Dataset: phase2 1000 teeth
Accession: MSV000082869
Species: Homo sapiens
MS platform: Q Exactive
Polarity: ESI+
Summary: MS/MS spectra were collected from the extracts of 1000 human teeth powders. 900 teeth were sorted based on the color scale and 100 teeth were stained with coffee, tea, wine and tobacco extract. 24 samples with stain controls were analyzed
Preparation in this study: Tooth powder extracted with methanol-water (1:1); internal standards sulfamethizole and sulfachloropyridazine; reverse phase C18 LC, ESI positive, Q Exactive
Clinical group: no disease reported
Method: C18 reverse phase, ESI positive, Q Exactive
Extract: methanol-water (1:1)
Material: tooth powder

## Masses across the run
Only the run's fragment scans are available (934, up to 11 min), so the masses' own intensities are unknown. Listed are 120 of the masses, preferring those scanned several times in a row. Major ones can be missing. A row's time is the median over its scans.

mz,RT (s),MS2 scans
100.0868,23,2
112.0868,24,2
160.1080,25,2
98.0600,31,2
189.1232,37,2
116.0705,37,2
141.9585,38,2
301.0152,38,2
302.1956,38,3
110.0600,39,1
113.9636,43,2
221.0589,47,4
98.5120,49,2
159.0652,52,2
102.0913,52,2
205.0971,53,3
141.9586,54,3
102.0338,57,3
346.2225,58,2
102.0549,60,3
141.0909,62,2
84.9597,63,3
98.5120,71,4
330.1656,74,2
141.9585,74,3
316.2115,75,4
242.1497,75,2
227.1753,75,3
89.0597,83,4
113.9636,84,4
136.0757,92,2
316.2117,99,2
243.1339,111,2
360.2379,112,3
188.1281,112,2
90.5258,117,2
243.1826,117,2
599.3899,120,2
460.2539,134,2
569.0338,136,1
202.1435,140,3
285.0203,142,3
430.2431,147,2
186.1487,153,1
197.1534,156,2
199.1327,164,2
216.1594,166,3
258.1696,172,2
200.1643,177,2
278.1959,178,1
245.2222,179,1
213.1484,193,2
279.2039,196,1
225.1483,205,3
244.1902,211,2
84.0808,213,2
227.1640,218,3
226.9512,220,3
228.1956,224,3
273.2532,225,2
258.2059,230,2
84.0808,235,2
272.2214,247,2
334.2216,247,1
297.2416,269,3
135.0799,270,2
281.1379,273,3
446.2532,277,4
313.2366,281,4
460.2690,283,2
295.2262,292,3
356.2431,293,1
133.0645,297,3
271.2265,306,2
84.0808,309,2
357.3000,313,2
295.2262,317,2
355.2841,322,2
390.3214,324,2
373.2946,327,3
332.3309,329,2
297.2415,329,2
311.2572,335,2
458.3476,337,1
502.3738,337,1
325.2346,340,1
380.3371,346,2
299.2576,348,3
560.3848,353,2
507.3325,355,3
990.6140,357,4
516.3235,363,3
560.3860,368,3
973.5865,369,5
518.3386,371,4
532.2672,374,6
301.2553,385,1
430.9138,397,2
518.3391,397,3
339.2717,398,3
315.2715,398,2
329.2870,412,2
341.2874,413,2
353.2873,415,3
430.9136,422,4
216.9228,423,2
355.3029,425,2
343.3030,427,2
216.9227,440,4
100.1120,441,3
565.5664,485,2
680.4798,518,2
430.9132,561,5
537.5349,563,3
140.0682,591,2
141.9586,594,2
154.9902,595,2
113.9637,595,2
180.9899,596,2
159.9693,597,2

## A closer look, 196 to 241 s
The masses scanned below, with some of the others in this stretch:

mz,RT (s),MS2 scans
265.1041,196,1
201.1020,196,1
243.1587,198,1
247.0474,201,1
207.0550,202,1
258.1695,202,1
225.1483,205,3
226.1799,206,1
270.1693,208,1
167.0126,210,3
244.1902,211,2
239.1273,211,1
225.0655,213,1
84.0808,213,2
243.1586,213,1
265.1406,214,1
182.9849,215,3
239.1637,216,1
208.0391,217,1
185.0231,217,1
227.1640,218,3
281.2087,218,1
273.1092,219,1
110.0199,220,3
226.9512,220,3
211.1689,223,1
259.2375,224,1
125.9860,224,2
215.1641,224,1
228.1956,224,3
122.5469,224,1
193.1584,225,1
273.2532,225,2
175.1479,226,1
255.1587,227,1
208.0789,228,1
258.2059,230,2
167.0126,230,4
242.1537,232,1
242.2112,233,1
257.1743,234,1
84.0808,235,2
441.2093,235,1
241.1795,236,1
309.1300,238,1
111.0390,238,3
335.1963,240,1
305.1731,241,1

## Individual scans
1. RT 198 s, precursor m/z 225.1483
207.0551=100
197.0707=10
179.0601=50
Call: Composition C13H21O3+; not identified further. This scan alone may not settle the call.

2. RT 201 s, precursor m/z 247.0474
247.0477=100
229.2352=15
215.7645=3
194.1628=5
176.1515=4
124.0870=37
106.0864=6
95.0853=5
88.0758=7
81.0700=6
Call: Composition C13H8N2NaO2+; not identified further. Another ion of the same compound would help confirm this.

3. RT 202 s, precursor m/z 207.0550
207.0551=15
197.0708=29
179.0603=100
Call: [M+H-H2O]+ of C13H8N2O2, probably phenazine-1-carboxylic acid, O=C(O)c1cccc2nc3ccccc3nc12.
Possible structures for C13H8N2O2 [M+H-H2O]+ (probability): phenazine-1-carboxylic acid, O=C(O)c1cccc2nc3ccccc3nc12: 0.88; none of these: 0.12
Fragment ions: 179.0603 C12H7N2+ (CO lost); 207.0551 C13H7N2O+ (precursor)

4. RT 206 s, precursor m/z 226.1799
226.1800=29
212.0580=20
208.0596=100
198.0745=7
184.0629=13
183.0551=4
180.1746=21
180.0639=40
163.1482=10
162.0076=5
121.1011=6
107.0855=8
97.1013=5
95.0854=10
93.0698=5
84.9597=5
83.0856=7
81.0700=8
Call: Ion formula probably C13H24NO2+.

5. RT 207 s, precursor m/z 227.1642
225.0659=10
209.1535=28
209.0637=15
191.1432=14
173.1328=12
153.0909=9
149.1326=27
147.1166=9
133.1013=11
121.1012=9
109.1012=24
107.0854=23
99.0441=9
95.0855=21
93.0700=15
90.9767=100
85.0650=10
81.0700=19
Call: C13H23O3+; most likely C13H22O3 as [M+H]+. No structure assigned.
Fragment ions: 81.0700 C6H9+ (C7H14O3 lost); 85.0650 C5H9O+ (C8H14O2 lost); 93.0700 C7H9+ (C6H14O3 lost); 95.0855 C7H11+ (C6H12O3 lost); 99.0441 C5H7O2+ (C8H16O lost); 107.0854 C8H11+ (C5H12O3 lost); 109.1012 C8H13+ (C5H10O3 lost); 121.1012 C9H13+ (C4H10O3 lost); 133.1013 C10H13+; 147.1166 C11H15+; 149.1326 C11H17+ (C2H6O3 lost); 153.0909 C9H13O2+ (C4H10O lost); 173.1328 C13H17+ (3 H2O lost); 191.1432 C13H19O+ (2 H2O lost); 209.1535 C13H21O2+ (H2O lost)

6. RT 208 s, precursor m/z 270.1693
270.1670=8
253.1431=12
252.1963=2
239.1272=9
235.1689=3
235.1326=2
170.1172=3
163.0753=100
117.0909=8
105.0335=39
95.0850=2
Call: C14H24NO4+; most likely C14H20O4 as [M+NH4]+. No structure assigned. Some main peaks are unassigned, so the spectrum may be mixed.

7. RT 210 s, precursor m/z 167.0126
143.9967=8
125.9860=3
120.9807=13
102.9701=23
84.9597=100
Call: Likely inorganic or metal-containing ion.

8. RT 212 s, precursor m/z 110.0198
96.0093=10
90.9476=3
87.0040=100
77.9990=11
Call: Likely inorganic or metal-containing ion. This scan alone may not settle the call.

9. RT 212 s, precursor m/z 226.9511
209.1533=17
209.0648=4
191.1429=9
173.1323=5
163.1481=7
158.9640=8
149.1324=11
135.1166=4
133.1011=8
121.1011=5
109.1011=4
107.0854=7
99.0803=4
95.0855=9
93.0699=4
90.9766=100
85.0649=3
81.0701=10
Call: Likely salt cluster ion.

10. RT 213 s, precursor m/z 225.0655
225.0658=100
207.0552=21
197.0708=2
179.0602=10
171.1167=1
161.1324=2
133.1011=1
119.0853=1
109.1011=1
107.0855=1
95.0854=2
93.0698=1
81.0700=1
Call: [M+H]+ of C13H8N2O2, probably phenazine-1-carboxylic acid, O=C(O)c1cccc2nc3ccccc3nc12. Likely class: Diazanaphthalenes.
Possible structures for C13H8N2O2 [M+H]+ (probability): phenazine-1-carboxylic acid, O=C(O)c1cccc2nc3ccccc3nc12: 0.88; none of these: 0.12
Fragment ions: 179.0602 C12H7N2+ (CH2O2 lost); 197.0708 C12H9N2O+ (CO lost); 207.0552 C13H7N2O+ (H2O lost); 225.0658 C13H9N2O2+ (precursor)

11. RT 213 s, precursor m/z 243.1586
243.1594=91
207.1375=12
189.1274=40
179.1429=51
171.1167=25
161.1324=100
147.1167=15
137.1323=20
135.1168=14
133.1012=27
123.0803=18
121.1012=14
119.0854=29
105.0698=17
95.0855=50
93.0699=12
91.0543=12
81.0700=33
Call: A weak lead: FA 13:2;O2, C13H22O4, [M+H]+.
Fragment ions: 81.0700 C6H9+ (C7H14O4 lost); 91.0543 C7H7+; 93.0699 C7H9+ (C6H14O4 lost); 95.0855 C7H11+ (C6H12O4 lost); 105.0698 C8H9+; 119.0854 C9H11+; 121.1012 C9H13+ (C4H10O4 lost); 123.0803 C8H11O+ (C5H12O3 lost); 133.1012 C10H13+; 135.1168 C10H15+ (C3H8O4 lost); 137.1323 C10H17+ (C3H6O4 lost); 147.1167 C11H15+; 161.1324 C12H17+; 171.1167 C13H15+; 179.1429 C12H19O+ (CH2O2 + H2O lost); 189.1274 C13H17O+ (3 H2O lost); 207.1375 C13H19O2+ (2 H2O lost); 243.1594 C13H23O4+ (precursor)

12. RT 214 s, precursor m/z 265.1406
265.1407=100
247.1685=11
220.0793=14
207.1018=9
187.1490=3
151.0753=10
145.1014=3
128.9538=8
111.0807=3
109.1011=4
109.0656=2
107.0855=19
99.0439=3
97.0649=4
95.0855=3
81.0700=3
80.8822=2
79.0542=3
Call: Comes out with scan 11, and the two masses fit one molecule, C13H22O4, as [M+H]+ there and [M+Na]+ here. The ion is then C13H22NaO4+.
Fragment ions: 79.0542 C6H7+ (C7H15NaO4 lost); 81.0700 C6H9+ (C7H13NaO4 lost); 95.0855 C7H11+ (C6H11NaO4 lost); 97.0649 C6H9O+ (C7H13NaO3 lost); 99.0439 C5H7O2+ (C8H15NaO2 lost); 107.0855 C8H11+ (C5H11NaO4 lost); 109.0656 C7H9O+ (C6H13NaO3 lost); 109.1011 C8H13+ (C5H9NaO4 lost); 111.0807 C7H11O+ (C6H11NaO3 lost); 145.1014 C11H13+; 151.0753 C9H11O2+; 265.1407 C13H22NaO4+ (precursor)

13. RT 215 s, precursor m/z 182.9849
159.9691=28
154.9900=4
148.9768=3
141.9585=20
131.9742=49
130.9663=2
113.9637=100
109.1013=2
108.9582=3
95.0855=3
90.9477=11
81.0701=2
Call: Likely inorganic or metal-containing ion.

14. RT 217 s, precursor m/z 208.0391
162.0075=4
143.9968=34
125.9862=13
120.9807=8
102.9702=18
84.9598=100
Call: Reads as calcium adduct ion (CaC7H10N3O2+).

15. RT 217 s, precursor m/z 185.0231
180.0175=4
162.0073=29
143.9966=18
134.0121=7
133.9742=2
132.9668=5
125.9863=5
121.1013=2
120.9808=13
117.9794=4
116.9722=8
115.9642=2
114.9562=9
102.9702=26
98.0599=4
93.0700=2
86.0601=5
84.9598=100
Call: Reads as calcium adduct ion (CaC5H9N2O3+).

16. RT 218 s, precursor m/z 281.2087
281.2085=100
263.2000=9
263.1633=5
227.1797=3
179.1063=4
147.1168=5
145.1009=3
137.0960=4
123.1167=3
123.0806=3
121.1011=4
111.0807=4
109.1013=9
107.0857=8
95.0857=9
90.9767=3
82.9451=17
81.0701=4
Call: Small ions: 81.0701 C6H9+.

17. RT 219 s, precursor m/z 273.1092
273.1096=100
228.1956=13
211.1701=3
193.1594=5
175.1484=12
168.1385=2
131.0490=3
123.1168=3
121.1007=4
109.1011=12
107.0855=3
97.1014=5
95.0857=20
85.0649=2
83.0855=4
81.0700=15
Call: Ion formula probably C14H18NaO4+. This scan alone may not settle the call.
Fragment ions: 81.0700 C6H9+ (C8H9NaO4 lost); 83.0855 C6H11+ (C8H7NaO4 lost); 85.0649 C5H9O+ (C9H9NaO3 lost); 95.0857 C7H11+ (C7H7NaO4 lost); 97.1014 C7H13+ (C7H5NaO4 lost); 107.0855 C8H11+ (C6H7NaO4 lost); 109.1011 C8H13+ (C6H5NaO4 lost); 121.1007 C9H13+ (C5H5NaO4 lost); 123.1168 C9H15+ (C5H3NaO4 lost); 131.0490 C9H7O+ (C5H11NaO3 lost); 273.1096 C14H18NaO4+ (precursor)

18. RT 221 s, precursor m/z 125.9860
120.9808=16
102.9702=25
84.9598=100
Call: Reads as calcium adduct ion (CaC3H4NO2+).

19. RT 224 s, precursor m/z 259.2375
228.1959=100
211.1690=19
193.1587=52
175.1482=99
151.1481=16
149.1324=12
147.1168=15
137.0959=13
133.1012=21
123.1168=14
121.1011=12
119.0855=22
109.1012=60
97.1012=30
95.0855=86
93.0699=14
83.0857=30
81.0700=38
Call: Ion formula probably C14H31N2O2+. Another ion of the same compound would help confirm this.
Fragment ions: 81.0700 C6H9+; 83.0857 C6H11+ (C8H20N2O2 lost); 93.0699 C7H9+; 95.0855 C7H11+; 97.1012 C7H13+ (C7H18N2O2 lost); 109.1012 C8H13+; 119.0855 C9H11+; 121.1011 C9H13+; 123.1168 C9H15+; 133.1012 C10H13+; 137.0959 C9H13O+; 149.1324 C11H17+; 151.1481 C11H19+; 228.1959 C13H26NO2+ (CH5N lost)

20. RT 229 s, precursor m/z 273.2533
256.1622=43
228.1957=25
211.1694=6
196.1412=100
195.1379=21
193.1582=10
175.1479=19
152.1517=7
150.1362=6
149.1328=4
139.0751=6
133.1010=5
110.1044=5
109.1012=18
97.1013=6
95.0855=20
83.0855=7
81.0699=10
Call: Mass differences fit C2H7N to 228.1957. Small ions: 109.1012 C8H13+, 97.1013 C7H13+, 83.0855 C6H11+, 81.0699 C6H9+.

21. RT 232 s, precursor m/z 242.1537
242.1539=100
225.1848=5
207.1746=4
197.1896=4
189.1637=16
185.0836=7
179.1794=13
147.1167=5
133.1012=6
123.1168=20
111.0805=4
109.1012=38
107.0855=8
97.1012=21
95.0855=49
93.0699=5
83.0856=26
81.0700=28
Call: Composition C16H20NO+; not identified further.
Fragment ions: 81.0700 C6H9+ (C10H11NO lost); 83.0856 C6H11+ (C10H9NO lost); 93.0699 C7H9+ (C9H11NO lost); 95.0855 C7H11+ (C9H9NO lost); 97.1012 C7H13+ (C9H7NO lost); 107.0855 C8H11+ (C8H9NO lost); 109.1012 C8H13+ (C8H7NO lost); 111.0805 C7H11O+ (C9H9N lost); 123.1168 C9H15+ (C7H5NO lost); 133.1012 C10H13+ (C6H7NO lost); 147.1167 C11H15+ (C5H5NO lost); 185.0836 C12H11NO+•; 242.1539 C16H20NO+ (precursor)

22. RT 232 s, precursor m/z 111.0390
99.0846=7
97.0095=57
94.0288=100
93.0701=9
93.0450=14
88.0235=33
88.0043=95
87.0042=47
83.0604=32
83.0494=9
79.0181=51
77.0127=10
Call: No confident match or formula.

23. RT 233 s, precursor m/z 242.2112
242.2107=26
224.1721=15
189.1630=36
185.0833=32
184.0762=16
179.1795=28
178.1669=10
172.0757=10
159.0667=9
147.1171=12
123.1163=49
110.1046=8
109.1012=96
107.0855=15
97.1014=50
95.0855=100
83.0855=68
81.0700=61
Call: Composition C14H28NO2+; not identified further.
Fragment ions: 81.0700 C6H9+ (C8H19NO2 lost); 83.0855 C6H11+ (C8H17NO2 lost); 95.0855 C7H11+ (C7H17NO2 lost); 97.1014 C7H13+ (C7H15NO2 lost); 107.0855 C8H11+; 109.1012 C8H13+ (C6H15NO2 lost); 123.1163 C9H15+ (C5H13NO2 lost); 147.1171 C11H15+; 179.1795 C13H23+ (CH5NO2 lost); 189.1630 C14H21+ (2 H2O + NH3 lost); 242.2107 C14H28NO2+ (precursor)

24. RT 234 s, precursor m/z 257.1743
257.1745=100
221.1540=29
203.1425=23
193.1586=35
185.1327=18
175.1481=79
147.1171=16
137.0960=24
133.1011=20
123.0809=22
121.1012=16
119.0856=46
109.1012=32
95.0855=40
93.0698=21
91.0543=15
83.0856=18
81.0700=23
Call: A weak lead: FA 14:2;O2, C14H24O4, [M+H]+.
Fragment ions: 81.0700 C6H9+ (C8H16O4 lost); 83.0856 C6H11+ (C8H14O4 lost); 91.0543 C7H7+; 93.0698 C7H9+ (C7H16O4 lost); 95.0855 C7H11+ (C7H14O4 lost); 109.1012 C8H13+ (C6H12O4 lost); 119.0856 C9H11+; 121.1012 C9H13+ (C5H12O4 lost); 123.0809 C8H11O+ (C6H14O3 lost); 133.1011 C10H13+; 137.0960 C9H13O+ (C5H12O3 lost); 147.1171 C11H15+; 175.1481 C13H19+; 185.1327 C14H17+; 193.1586 C13H21O+ (CH2O2 + H2O lost); 203.1425 C14H19O+ (3 H2O lost); 221.1540 C14H21O2+ (2 H2O lost); 257.1745 C14H25O4+ (precursor)

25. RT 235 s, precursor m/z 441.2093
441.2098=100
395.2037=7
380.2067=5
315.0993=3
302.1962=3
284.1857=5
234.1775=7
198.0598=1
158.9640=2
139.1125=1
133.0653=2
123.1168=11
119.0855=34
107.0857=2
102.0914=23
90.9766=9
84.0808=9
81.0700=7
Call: Mass differences fit CH2O2 to 395.2037. Small ions: 123.1168 C9H15+, 119.0855 C9H11+, 102.0914 C5H12NO+, 84.0808 C5H10N+, 81.0700 C6H9+. Commonly read as 84.0808 (lysine or pipecolate immonium), though other structures fit.

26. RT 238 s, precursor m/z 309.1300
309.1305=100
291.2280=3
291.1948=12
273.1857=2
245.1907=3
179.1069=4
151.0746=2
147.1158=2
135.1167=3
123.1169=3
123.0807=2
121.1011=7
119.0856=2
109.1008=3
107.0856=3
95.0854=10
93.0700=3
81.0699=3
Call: C14H22NaO6+; most likely C14H22O6 as [M+Na]+. No structure assigned. Another ion of the same compound would help confirm this.
Fragment ions: 81.0699 C6H9+; 93.0700 C7H9+; 95.0854 C7H11+; 107.0856 C8H11+; 109.1008 C8H13+; 119.0856 C9H11+ (C5H11NaO6 lost); 121.1011 C9H13+ (C5H9NaO6 lost); 123.0807 C8H11O+ (C6H11NaO5 lost); 123.1169 C9H15+ (C5H7NaO6 lost); 135.1167 C10H15+ (C4H7NaO6 lost); 151.0746 C9H11O2+ (C5H11NaO4 lost); 179.1069 C11H15O2+ (C3H7NaO4 lost); 309.1305 C14H22NaO6+ (precursor)

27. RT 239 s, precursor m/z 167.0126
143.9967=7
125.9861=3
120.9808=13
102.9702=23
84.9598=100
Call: Likely inorganic or metal-containing ion.

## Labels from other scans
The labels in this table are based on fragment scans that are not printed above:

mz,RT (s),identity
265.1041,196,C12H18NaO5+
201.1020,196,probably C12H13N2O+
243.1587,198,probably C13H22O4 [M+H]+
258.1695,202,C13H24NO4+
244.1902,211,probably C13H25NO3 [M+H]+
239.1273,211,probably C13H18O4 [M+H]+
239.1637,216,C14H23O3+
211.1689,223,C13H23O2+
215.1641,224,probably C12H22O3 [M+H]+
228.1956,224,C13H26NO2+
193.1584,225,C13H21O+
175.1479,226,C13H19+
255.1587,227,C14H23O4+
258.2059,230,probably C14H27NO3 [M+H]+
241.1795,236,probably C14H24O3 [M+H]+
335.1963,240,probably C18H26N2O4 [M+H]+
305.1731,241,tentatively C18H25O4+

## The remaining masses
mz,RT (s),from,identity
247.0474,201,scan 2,probably C13H8N2NaO2+
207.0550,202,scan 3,"likely phenazine-1-carboxylic acid, C13H8N2O2 [M+H-H2O]+"
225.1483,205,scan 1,probably C13H21O3+
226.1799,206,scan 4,tentatively C13H24NO2+
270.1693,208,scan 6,probably C14H20O4 [M+NH4]+ (the spectrum may be mixed)
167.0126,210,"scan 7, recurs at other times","probably an inorganic or metal-containing ion (perhaps background, or a peak's tail)"
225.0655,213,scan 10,"likely phenazine-1-carboxylic acid, C13H8N2O2 [M+H]+"
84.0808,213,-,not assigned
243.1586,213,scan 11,"tentatively FA 13:2;O2, C13H22O4 [M+H]+"
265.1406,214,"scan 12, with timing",probably [M+Na]+ of the molecule that gives 243.1586 (tentatively FA 13:2;O2)
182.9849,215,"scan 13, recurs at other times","probably an inorganic or metal-containing ion (perhaps background, or a peak's tail)"
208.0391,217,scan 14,probably a calcium adduct ion
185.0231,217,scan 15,probably a calcium adduct ion
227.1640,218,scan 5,probably C13H22O3 [M+H]+
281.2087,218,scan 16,not assigned
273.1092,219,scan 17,tentatively C14H18NaO4+
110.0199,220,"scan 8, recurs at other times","probably an inorganic or metal-containing ion (perhaps background, or a peak's tail)"
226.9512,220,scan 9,probably a salt cluster ion
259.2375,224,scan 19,tentatively C14H31N2O2+
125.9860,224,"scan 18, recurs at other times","probably a calcium adduct ion (perhaps background, or a peak's tail)"
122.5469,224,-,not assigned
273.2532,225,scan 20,not assigned
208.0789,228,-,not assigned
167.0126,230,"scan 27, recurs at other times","probably an inorganic or metal-containing ion (perhaps background, or a peak's tail)"
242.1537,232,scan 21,C16H20NO+
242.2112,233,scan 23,C14H28NO2+
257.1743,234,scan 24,"tentatively FA 14:2;O2, C14H24O4 [M+H]+"
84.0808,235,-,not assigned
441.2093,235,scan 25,not assigned
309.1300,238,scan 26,probably C14H22O6 [M+Na]+
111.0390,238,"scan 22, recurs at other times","not assigned (perhaps background, or a peak's tail)"

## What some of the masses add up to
- At 213 s, 2 masses probably come from one molecule, tentatively FA 13:2;O2 (C13H22O4): 243.1586 [M+H]+ and 265.1406 [M+Na]+.